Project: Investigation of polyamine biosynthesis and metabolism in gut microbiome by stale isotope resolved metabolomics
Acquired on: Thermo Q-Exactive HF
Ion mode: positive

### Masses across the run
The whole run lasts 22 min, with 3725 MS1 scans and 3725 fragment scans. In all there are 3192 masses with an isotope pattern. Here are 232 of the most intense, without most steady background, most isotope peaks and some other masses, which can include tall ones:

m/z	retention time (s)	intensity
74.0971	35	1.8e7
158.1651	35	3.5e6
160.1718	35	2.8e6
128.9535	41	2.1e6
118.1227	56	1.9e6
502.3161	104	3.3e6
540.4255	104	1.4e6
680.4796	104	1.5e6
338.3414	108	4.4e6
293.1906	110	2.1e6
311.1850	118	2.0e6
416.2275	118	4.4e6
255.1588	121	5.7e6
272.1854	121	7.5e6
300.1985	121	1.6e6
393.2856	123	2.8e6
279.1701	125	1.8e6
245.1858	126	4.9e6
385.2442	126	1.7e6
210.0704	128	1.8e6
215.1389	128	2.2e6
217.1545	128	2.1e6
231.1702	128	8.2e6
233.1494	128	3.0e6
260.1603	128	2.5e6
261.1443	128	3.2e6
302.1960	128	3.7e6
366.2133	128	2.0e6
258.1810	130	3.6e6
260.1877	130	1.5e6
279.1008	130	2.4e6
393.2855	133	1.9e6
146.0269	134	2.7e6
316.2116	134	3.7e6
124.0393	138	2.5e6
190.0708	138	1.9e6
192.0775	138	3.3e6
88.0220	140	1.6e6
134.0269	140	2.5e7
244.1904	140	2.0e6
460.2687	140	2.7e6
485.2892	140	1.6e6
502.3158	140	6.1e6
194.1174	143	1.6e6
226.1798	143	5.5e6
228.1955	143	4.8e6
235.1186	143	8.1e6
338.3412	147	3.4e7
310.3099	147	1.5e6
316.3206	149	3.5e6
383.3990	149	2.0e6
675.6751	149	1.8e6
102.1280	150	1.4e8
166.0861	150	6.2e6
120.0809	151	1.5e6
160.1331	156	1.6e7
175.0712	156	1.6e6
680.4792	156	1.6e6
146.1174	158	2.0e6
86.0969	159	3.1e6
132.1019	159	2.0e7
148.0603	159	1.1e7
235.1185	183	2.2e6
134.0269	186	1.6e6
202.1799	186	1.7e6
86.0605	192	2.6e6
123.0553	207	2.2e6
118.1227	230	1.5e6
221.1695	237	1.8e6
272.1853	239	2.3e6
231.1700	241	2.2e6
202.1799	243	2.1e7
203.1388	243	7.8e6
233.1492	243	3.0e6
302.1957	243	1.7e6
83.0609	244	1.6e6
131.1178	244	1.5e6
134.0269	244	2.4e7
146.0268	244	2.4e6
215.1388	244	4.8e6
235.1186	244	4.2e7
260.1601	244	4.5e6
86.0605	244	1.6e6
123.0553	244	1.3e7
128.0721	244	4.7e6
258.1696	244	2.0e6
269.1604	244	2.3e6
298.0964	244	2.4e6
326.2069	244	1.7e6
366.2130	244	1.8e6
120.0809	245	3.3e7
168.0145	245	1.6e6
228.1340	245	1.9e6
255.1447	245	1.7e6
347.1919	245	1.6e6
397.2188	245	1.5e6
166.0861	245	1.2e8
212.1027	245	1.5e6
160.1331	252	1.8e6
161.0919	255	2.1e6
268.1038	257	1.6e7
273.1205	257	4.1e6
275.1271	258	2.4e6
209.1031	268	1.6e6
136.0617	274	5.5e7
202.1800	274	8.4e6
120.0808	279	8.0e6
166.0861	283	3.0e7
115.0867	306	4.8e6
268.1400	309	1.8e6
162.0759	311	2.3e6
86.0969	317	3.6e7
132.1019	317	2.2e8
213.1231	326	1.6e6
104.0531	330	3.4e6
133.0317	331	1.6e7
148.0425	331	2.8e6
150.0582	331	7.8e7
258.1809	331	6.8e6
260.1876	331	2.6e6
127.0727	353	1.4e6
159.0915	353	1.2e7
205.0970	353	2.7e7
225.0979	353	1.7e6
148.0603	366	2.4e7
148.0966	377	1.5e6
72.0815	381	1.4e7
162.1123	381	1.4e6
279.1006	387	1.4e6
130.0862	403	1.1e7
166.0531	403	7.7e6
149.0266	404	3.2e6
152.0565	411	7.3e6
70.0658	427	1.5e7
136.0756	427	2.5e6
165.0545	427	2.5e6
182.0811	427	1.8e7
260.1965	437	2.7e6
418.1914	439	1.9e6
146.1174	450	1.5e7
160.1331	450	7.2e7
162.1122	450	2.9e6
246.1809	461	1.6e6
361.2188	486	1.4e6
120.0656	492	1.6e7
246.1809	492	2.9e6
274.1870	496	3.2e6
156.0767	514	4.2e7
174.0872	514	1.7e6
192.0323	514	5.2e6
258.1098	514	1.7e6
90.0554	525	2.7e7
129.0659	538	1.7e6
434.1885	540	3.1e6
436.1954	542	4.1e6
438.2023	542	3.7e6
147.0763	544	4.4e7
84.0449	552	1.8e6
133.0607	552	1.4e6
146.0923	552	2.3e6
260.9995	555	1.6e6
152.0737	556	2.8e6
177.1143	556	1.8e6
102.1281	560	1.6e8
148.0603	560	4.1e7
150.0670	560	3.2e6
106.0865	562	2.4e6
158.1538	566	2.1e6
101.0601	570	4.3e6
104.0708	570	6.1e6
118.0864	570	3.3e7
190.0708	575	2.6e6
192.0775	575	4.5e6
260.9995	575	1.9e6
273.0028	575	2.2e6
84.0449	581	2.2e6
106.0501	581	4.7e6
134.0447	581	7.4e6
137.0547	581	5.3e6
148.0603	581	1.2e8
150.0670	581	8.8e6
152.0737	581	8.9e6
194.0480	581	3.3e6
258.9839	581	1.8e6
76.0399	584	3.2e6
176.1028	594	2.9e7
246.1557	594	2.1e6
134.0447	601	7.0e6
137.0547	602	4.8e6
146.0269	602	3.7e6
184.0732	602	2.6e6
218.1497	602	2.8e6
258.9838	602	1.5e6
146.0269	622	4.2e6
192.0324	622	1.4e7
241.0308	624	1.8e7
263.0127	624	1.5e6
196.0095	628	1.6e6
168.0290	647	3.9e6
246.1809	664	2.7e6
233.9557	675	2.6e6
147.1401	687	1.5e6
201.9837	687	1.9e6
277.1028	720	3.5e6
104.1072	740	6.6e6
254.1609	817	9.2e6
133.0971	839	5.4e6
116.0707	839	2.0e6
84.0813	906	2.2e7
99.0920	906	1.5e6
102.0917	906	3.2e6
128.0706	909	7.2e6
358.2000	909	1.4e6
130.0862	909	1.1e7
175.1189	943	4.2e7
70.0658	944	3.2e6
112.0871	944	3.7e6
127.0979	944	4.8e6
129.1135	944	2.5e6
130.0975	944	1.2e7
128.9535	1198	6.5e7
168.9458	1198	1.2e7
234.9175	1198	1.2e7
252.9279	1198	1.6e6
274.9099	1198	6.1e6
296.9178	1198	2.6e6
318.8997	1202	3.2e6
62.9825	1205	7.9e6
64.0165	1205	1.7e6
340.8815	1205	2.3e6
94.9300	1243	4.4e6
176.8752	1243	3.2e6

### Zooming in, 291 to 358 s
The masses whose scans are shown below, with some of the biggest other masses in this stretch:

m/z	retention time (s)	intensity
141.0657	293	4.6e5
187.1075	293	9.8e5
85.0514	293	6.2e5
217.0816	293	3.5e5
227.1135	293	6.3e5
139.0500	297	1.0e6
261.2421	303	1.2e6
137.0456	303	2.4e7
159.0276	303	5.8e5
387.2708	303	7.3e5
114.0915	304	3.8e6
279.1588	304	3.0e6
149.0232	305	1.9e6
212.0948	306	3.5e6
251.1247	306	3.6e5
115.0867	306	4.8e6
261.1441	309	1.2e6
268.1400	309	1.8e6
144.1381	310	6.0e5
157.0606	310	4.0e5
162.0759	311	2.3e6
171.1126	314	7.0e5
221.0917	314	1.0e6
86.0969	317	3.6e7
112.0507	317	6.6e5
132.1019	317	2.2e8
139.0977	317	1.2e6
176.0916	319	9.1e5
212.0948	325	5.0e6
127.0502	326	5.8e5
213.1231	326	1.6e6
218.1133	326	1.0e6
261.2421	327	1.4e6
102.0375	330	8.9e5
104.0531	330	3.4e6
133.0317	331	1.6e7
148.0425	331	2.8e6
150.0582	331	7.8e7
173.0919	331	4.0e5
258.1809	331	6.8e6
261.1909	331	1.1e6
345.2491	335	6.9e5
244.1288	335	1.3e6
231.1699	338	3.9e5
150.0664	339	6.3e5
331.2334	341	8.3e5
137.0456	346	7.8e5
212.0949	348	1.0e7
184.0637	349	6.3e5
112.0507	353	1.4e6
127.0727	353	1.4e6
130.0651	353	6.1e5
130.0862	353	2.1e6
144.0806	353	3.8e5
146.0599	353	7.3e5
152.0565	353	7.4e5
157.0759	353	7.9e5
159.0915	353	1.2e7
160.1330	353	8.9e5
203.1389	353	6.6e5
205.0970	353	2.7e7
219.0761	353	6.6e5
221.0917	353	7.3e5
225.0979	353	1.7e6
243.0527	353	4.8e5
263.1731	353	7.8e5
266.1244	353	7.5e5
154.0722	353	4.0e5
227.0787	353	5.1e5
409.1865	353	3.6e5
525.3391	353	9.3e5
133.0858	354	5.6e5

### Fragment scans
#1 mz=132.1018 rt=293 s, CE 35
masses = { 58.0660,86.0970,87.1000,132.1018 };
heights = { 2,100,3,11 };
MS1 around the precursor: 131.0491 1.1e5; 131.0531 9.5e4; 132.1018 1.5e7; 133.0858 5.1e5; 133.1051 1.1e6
Ion C6H14NO2+, likely [M+H]+ of C6H13NO2; structure open. Class: Carboxylic acids and derivatives.
Possible structures for C6H13NO2 [M+H]+ (probability): Leucine, CC(C)CC(N)C(=O)O (50%); Isoleucine, CCC(C)C(N)C(=O)O (6%); something else (44%)
Assigned peaks: 132.1018 = C6H14NO2+ precursor; 86.0970 = C5H12N+ loss of CH2O2

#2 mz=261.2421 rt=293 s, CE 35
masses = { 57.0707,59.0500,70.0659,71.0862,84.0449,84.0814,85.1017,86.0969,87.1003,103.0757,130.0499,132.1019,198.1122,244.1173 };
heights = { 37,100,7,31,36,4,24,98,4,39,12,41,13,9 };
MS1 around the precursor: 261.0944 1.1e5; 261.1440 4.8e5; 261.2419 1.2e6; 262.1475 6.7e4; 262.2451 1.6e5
Fragments with one fitting formula: 103.0757 C5H11O2+, 85.1017 C6H13+, 71.0862 C5H11+. No formula scored well. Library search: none.

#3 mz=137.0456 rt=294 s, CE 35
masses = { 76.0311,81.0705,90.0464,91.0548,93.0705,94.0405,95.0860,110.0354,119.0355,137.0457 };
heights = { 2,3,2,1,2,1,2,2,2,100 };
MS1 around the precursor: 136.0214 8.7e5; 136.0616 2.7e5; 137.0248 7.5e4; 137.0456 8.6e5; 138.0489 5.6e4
Ion C5H5N4O+, likely [M+H]+ of C5H4N4O; structure open.

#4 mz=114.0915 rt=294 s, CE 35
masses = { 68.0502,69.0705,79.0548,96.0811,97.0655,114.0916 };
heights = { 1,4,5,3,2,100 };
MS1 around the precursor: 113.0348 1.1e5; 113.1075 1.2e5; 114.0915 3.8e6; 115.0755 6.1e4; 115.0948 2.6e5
Ion formula C6H12NO+; adduct and structure open.
Assigned peaks: 114.0916 = C6H12NO+ precursor; 97.0655 = C6H9O+ loss of NH3; 96.0811 = C6H10N+ loss of H2O; 79.0548 = C6H7+ loss of H2O + NH3; 69.0705 = C5H9+ loss of CH3NO; 68.0502 = C4H6N+ loss of C2H6O

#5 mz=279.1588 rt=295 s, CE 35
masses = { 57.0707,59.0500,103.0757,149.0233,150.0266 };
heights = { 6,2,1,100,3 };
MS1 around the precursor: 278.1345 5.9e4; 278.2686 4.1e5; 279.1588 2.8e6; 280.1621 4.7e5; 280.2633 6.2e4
Tentatively Dibutyl phthalate, CCCCOC(=O)c1ccccc1C(=O)OCCCC or a related isomer (C16H22O4, [M+H]+). Class: Benzene and substituted derivatives.
Assigned peaks: 149.0233 = C8H5O3+; 57.0707 = C4H9+

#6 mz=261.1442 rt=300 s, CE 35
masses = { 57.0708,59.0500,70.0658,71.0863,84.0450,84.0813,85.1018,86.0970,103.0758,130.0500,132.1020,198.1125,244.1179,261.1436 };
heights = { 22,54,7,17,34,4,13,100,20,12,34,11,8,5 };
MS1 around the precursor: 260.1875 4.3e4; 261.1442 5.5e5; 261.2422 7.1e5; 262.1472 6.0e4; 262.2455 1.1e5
[M+H]+ of C11H20N2O5; probably gamma-Glutamylleucine, CC(C)CC(NC(=O)CCC(N)C(=O)O)C(=O)O or a near isomer. Class: Carboxylic acids and derivatives. The spectrum may be mixed.
Possible structures for C11H20N2O5 [M+H]+ (probability): gamma-Glutamylleucine, CC(C)CC(NC(=O)CCC(N)C(=O)O)C(=O)O (47%); gamma-Glu-Ile, CCC(C)C(NC(=O)CCC(N)C(=O)O)C(=O)O (16%); something else (37%)
Assigned peaks: 261.1436 = C11H21N2O5+ precursor; 244.1179 = C11H18NO5+ loss of NH3; 198.1125 = C10H16NO3+ loss of CH5NO2; 132.1020 = C6H14NO2+; 130.0500 = C5H8NO3+; 103.0758 = C5H11O2+; 86.0970 = C5H12N+; 85.1018 = C6H13+; 84.0813 = C5H10N+; 84.0450 = C4H6NO+; 71.0863 = C5H11+; 70.0658 = C4H8N+; 59.0500 = C3H7O+; 57.0708 = C4H9+

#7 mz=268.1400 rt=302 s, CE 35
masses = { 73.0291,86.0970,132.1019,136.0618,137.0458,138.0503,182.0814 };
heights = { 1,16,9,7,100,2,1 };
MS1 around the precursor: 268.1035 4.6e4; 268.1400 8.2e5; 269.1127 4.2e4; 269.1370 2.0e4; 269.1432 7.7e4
Ion C11H18N5O3+, likely [M+H]+ of C11H17N5O3; structure open. Class: Carboxylic acids and derivatives.
Assigned peaks: 137.0458 = C5H5N4O+; 136.0618 = C5H6N5+; 132.1019 = C6H14NO2+; 86.0970 = C5H12N+

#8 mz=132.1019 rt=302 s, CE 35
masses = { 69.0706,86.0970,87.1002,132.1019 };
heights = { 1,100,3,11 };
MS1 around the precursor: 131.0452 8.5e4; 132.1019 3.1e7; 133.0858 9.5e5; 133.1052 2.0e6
Ion C6H14NO2+, likely [M+H]+ of C6H13NO2; structure open. Class: Carboxylic acids and derivatives.
Possible structures for C6H13NO2 [M+H]+ (probability): Leucine, CC(C)CC(N)C(=O)O (30%); Isoleucine, CCC(C)C(N)C(=O)O (8%); something else (62%)
Assigned peaks: 132.1019 = C6H14NO2+ precursor; 86.0970 = C5H12N+ loss of CH2O2

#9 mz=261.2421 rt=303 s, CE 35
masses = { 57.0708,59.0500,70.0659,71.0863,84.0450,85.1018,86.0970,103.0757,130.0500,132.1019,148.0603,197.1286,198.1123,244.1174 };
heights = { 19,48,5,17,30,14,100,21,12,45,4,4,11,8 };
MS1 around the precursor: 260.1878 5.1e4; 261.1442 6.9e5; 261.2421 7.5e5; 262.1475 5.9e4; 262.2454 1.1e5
Fragments with one fitting formula: 103.0757 C5H11O2+, 85.1018 C6H13+. No formula scored well. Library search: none.

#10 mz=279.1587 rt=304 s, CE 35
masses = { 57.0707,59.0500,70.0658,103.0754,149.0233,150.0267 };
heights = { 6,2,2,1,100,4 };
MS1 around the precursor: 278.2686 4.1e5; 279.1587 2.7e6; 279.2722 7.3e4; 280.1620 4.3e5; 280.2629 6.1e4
Tentatively Dibutyl phthalate, CCCCOC(=O)c1ccccc1C(=O)OCCCC or a related isomer (C16H22O4, [M+H]+). Class: Benzene and substituted derivatives.
Assigned peaks: 149.0233 = C8H5O3+; 57.0707 = C4H9+

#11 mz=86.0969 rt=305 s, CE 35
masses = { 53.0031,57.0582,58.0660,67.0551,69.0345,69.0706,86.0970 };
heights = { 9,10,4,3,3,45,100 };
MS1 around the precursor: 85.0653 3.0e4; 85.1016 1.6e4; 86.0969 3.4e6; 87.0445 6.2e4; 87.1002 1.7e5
This mass peaks at the same time as that of scan 1, which has this ion among its fragments, so it may be a piece broken off in the ion source. Without that clue: Neutral losses: NH3 to 69.0706. Fragments with one fitting formula: 69.0706 C5H9+. No formula scored well. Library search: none.

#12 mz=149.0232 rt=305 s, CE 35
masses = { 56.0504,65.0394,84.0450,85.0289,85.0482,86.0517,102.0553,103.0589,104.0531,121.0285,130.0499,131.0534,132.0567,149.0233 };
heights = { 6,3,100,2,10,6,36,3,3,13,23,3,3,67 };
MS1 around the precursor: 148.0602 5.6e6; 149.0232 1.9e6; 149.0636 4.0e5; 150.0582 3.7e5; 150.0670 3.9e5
Best ion formula, uncertain: C8H5O3+. Possibly formed in the source. Much of the strong signal is not assigned to this ion.

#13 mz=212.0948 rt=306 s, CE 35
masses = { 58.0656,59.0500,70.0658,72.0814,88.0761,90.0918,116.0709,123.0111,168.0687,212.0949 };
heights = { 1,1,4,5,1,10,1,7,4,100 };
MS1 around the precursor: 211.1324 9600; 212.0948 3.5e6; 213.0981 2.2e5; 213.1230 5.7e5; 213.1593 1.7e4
Ion formula C7H18NO4S+; adduct and structure open. Class: Organic sulfonic acids and derivatives.
Assigned peaks: 212.0949 = C7H18NO4S+ precursor; 168.0687 = C5H14NO3S+ loss of C2H4O; 123.0111 = C3H7O3S+ loss of C4H11NO; 116.0709 = C5H10NO2+; 90.0918 = C4H12NO+; 88.0761 = C4H10NO+; 72.0814 = C4H10N+; 70.0658 = C4H8N+; 59.0500 = C3H7O+; 58.0656 = C3H8N+

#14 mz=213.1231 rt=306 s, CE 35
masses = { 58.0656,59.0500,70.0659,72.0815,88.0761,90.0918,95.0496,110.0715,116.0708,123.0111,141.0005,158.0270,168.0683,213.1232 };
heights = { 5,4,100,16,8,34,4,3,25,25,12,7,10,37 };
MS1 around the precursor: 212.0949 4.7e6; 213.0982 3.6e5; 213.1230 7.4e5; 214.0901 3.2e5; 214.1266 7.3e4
Tentatively Pro-Pro, O=C(O)C1CCCN1C(=O)C1CCCN1 or a related isomer (C10H16N2O3, [M+H]+). Class: Carboxylic acids and derivatives.
Assigned peaks: 213.1232 = C10H17N2O3+ precursor; 116.0708 = C5H10NO2+ loss of C5H7NO; 90.0918 = C4H12NO+; 88.0761 = C4H10NO+; 72.0815 = C4H10N+; 70.0659 = C4H8N+; 58.0656 = C3H8N+

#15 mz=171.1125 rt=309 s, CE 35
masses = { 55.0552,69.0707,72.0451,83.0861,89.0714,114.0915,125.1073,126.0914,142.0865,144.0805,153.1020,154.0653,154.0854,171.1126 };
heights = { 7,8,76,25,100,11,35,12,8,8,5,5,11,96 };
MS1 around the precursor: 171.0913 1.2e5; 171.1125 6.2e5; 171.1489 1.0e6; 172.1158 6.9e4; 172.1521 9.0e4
Ion formula C8H15N2O2+; adduct and structure open.
Assigned peaks: 171.1126 = C8H15N2O2+ precursor; 153.1020 = C8H13N2O+ loss of H2O; 142.0865 = C7H12NO2+ loss of CH3N; 126.0914 = C7H12NO+ loss of CH3NO; 125.1073 = C7H13N2+ loss of CH2O2; 114.0915 = C6H12NO+ loss of C2H3NO; 89.0714 = C3H9N2O+ loss of C5H6O; 83.0861 = C6H11+ loss of C2H4N2O2; 72.0451 = C3H6NO+ loss of C5H9NO; 69.0707 = C5H9+; 55.0552 = C4H7+

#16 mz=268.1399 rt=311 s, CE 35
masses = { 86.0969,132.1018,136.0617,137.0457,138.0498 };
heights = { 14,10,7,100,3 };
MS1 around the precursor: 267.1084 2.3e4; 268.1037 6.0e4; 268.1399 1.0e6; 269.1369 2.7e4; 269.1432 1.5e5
Ion C11H18N5O3+, likely [M+H]+ of C11H17N5O3; structure open. Class: Carboxylic acids and derivatives.
Assigned peaks: 137.0457 = C5H5N4O+; 136.0617 = C5H6N5+; 132.1018 = C6H14NO2+; 86.0969 = C5H12N+

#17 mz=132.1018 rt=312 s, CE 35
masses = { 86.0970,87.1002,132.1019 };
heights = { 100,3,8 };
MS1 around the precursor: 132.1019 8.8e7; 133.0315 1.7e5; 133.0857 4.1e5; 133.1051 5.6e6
Ion C6H14NO2+, likely [M+H]+ of C6H13NO2; structure open. Class: Carboxylic acids and derivatives.
Possible structures for C6H13NO2 [M+H]+ (probability): Leucine, CC(C)CC(N)C(=O)O (30%); Isoleucine, CCC(C)C(N)C(=O)O (8%); something else (62%)
Assigned peaks: 132.1019 = C6H14NO2+ precursor; 86.0970 = C5H12N+ loss of CH2O2

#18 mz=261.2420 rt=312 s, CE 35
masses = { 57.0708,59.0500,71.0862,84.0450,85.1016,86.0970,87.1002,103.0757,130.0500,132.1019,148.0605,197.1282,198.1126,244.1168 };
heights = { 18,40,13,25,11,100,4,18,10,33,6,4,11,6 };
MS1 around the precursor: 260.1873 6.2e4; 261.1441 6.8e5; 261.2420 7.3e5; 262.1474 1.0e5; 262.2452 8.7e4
Fragments with one fitting formula: 103.0757 C5H11O2+, 85.1016 C6H13+. No formula scored well. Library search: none.

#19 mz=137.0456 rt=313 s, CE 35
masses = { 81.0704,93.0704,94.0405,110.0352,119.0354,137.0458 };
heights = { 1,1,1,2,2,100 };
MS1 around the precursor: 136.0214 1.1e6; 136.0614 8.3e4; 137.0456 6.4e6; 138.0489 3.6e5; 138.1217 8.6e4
Ion formula C5H5N4O+; adduct and structure open.
Assigned peaks: 137.0458 = C5H5N4O+ precursor; 119.0354 = C5H3N4+ loss of H2O; 110.0352 = C4H4N3O+ loss of HCN; 94.0405 = C4H4N3+ loss of HNCO

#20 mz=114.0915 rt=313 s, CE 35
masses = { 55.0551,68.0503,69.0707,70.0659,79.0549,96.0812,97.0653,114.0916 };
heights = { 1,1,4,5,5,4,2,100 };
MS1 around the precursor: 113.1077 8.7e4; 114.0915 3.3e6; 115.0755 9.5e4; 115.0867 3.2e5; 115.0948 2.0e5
[M+H]+ of C6H11NO; best candidate, uncertain: Caprolactam, OC1=NCCCCC1.
Possible structures for C6H11NO [M+H]+ (probability): Caprolactam, OC1=NCCCCC1 (69%); something else (31%)
Assigned peaks: 114.0916 = C6H12NO+ precursor; 97.0653 = C6H9O+ loss of NH3; 96.0812 = C6H10N+ loss of H2O; 79.0549 = C6H7+ loss of H2O + NH3; 70.0659 = C4H8N+ loss of C2H4O; 69.0707 = C5H9+ loss of CH3NO; 68.0503 = C4H6N+ loss of C2H6O; 55.0551 = C4H7+ loss of C2H5NO

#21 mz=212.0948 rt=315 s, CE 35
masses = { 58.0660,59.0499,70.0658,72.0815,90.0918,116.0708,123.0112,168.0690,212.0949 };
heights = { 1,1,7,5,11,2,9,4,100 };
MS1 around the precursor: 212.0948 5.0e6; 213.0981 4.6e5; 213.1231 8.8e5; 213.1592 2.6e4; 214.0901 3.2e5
Ion formula C7H18NO4S+; adduct and structure open. Class: Organic sulfonic acids and derivatives.
Assigned peaks: 212.0949 = C7H18NO4S+ precursor; 168.0690 = C5H14NO3S+ loss of C2H4O; 123.0112 = C3H7O3S+ loss of C4H11NO; 116.0708 = C5H10NO2+; 90.0918 = C4H12NO+; 72.0815 = C4H10N+; 70.0658 = C4H8N+; 59.0499 = C3H7O+; 58.0660 = C3H8N+

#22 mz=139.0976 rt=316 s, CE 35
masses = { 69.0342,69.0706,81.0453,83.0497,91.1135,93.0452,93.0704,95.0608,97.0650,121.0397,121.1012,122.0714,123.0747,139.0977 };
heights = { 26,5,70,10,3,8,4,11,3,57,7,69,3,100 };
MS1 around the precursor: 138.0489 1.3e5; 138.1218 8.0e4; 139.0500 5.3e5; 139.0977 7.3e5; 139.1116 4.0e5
Best ion formula, uncertain: C6H11N4+. The call may need more than this one scan. The spectrum may be mixed.
Assigned peaks: 139.0977 = C6H11N4+ precursor; 122.0714 = C6H8N3+ loss of NH3; 95.0608 = C5H7N2+ loss of CH4N2; 93.0452 = C5H5N2+ loss of CH6N2; 81.0453 = C4H5N2+ loss of C2H6N2

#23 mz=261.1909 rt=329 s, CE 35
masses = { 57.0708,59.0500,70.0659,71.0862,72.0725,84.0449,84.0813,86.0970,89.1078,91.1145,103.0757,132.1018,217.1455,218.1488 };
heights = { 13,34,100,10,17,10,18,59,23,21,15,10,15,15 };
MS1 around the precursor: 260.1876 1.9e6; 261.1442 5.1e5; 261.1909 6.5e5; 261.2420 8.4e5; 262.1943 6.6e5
Fragments with one fitting formula: 89.1078 C4H13N2+, 86.0970 C5H12N+, 84.0813 C5H10N+, 84.0449 C4H6NO+, 71.0862 C5H11+. Often a marker: 86.0970 (leucine or isoleucine immonium), 84.0813 (lysine or pipecolate immonium); isomers are possible. No formula scored well. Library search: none. The spectrum may be mixed.

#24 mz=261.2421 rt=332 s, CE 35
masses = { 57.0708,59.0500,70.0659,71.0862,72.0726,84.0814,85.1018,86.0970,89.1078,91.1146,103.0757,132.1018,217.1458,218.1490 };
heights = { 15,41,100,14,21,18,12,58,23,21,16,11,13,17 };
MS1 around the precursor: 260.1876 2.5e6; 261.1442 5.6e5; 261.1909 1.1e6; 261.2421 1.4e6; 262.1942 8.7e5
Fragments with one fitting formula: 103.0757 C5H11O2+, 85.1018 C6H13+, 71.0862 C5H11+. No formula scored well. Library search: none. The spectrum may be mixed.

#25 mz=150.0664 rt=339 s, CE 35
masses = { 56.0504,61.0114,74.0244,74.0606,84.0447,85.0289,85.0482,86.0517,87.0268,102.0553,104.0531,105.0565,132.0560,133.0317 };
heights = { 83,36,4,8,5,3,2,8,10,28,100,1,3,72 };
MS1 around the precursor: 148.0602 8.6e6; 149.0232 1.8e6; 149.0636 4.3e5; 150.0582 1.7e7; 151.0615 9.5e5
No formula scored well. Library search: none. The spectrum may be mixed.

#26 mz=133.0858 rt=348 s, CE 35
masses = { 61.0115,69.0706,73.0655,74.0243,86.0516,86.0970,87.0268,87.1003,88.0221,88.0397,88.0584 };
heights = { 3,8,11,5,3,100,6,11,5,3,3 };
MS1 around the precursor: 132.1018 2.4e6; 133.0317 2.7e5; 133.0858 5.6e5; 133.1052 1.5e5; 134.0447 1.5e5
Neutral losses: C2H4O2 to 73.0655. Fragments with one fitting formula: 73.0655 C4H9O+. No formula scored well. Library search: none.

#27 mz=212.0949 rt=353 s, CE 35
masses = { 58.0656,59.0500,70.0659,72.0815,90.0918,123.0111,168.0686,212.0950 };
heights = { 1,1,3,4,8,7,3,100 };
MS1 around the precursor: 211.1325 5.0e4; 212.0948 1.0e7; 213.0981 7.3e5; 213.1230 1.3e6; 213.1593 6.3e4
Ion formula C7H18NO4S+; adduct and structure open. Class: Organic sulfonic acids and derivatives.
Assigned peaks: 212.0950 = C7H18NO4S+ precursor; 168.0686 = C5H14NO3S+ loss of C2H4O; 123.0111 = C3H7O3S+ loss of C4H11NO; 90.0918 = C4H12NO+; 72.0815 = C4H10N+; 70.0659 = C4H8N+; 59.0500 = C3H7O+; 58.0656 = C3H8N+

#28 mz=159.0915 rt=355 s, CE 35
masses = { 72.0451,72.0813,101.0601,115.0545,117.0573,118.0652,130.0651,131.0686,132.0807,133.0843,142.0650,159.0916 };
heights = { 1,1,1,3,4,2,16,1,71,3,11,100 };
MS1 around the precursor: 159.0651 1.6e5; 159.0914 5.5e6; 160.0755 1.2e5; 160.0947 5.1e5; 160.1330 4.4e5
Ion C10H11N2+, likely [M+H]+ of C10H10N2; structure open.
Possible structures for C10H10N2 [M+H]+ (probability): 1,2,3,4-tetrahydropyrrolo[2,3-b]indole, c1ccc2c3c([nH]c2c1)NCC3 (15%); something else (85%)
Assigned peaks: 159.0916 = C10H11N2+ precursor; 142.0650 = C10H8N+ loss of NH3; 132.0807 = C9H10N+ loss of HCN; 130.0651 = C9H8N+ loss of CH3N; 115.0545 = C9H7+ loss of CH4N2

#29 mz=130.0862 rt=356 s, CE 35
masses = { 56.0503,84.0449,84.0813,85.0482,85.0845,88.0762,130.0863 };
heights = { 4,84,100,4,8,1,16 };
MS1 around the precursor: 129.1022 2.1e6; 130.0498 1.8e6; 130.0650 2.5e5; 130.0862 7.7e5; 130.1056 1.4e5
[M+H]+ of C6H11NO2; best candidate, uncertain: Pipecolic acid, O=C(O)C1CCCCN1. Class: Carboxylic acids and derivatives. The spectrum may be mixed.
Possible structures for C6H11NO2 [M+H]+ (probability): Pipecolic acid, O=C(O)C1CCCCN1 (70%); something else (30%)
Assigned peaks: 130.0863 = C6H12NO2+ precursor; 84.0813 = C5H10N+ loss of CH2O2; 84.0449 = C4H6NO+ loss of C2H6O

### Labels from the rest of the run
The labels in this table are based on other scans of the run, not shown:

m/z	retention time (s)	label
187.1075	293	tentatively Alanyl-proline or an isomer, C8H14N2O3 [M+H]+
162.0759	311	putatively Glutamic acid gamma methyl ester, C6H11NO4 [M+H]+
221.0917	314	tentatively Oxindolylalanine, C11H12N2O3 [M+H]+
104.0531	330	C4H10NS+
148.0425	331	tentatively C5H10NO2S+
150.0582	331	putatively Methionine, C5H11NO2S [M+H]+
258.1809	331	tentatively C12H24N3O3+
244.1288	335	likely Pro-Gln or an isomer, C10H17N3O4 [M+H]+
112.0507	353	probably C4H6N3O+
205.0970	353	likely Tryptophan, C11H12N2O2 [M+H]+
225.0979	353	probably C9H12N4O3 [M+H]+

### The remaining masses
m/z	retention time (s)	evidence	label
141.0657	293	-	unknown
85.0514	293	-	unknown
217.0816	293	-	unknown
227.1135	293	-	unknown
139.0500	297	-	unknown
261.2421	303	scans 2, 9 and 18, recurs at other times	unknown (perhaps background, or a peak's tail)
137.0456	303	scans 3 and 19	probably C5H4N4O [M+H]+
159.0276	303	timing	probably [M+Na]+ of the molecule that gives 137.0456 (C5H4N4O)
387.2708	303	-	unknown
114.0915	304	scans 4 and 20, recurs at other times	tentatively Caprolactam, C6H11NO [M+H]+, usually a lab contaminant (perhaps background, or a peak's tail)
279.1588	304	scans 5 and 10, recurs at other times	tentatively Dibutyl phthalate or an isomer, C16H22O4 [M+H]+, usually a lab contaminant (perhaps background, or a peak's tail)
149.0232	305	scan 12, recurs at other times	tentatively C8H5O3+ (the spectrum may be mixed) (perhaps background, or a peak's tail)
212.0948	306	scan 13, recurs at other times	C7H18NO4S+ (perhaps background, or a peak's tail)
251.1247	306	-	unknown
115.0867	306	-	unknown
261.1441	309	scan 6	likely gamma-Glutamylleucine or an isomer, C11H20N2O5 [M+H]+ (the spectrum may be mixed)
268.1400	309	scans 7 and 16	probably C11H17N5O3 [M+H]+
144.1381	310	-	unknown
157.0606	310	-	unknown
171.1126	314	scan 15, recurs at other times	C8H15N2O2+ (perhaps background, or a peak's tail)
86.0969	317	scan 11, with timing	probably an in-source fragment of the molecule that gives 132.1019 (C6H13NO2)
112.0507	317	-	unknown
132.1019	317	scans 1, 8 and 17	probably C6H13NO2 [M+H]+
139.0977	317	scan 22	tentatively C6H11N4+ (the spectrum may be mixed)
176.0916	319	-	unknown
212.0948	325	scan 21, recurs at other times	C7H18NO4S+ (perhaps background, or a peak's tail)
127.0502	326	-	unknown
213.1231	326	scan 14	tentatively Pro-Pro or an isomer, C10H16N2O3 [M+H]+
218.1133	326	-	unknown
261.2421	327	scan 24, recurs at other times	unknown (perhaps background, or a peak's tail)
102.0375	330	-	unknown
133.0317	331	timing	probably [M+H-NH3]+ of the molecule that gives 150.0582 (putatively Methionine)
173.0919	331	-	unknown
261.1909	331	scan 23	unknown
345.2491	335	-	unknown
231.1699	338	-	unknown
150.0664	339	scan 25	unknown
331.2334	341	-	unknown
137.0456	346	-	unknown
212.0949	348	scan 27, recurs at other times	C7H18NO4S+ (perhaps background, or a peak's tail)
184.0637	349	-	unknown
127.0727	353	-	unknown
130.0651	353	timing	probably an in-source fragment of the molecule that gives 159.0915 (C10H10N2)
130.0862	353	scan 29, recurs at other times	tentatively Pipecolic acid, C6H11NO2 [M+H]+ (the spectrum may be mixed) (perhaps background, or a peak's tail)
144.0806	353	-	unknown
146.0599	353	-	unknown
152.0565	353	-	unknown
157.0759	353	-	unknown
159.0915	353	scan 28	probably C10H10N2 [M+H]+
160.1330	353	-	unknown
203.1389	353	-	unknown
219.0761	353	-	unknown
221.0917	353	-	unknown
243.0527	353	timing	probably [M+K]+ of the molecule that gives 205.0970 (likely Tryptophan)
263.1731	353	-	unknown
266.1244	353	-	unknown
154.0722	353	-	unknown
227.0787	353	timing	probably [M+Na]+ of the molecule that gives 205.0970 (likely Tryptophan)
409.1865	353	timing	probably [2M+H]+ of the molecule that gives 205.0970 (likely Tryptophan)
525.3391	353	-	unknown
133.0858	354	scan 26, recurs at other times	unknown (perhaps background, or a peak's tail)

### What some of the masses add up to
- At 303 s, 2 masses probably come from one molecule, C5H4N4O: 137.0456 [M+H]+ and 159.0276 [M+Na]+.
- At 317 s, 2 masses probably come from one molecule, C6H13NO2: 132.1019 [M+H]+ and 86.0969 fragment.
- At 331 s, 2 masses probably come from one molecule, putatively Methionine (C5H11NO2S): 150.0582 [M+H]+ and 133.0317 [M+H-NH3]+.
- At 353 s, 4 masses probably come from one molecule, likely Tryptophan (C11H12N2O2): 205.0970 [M+H]+, 227.0787 [M+Na]+, 243.0527 [M+K]+ and 409.1865 [2M+H]+.
- At 353 s, 2 masses probably come from one molecule, C10H10N2: 159.0915 [M+H]+ and 130.0651 fragment.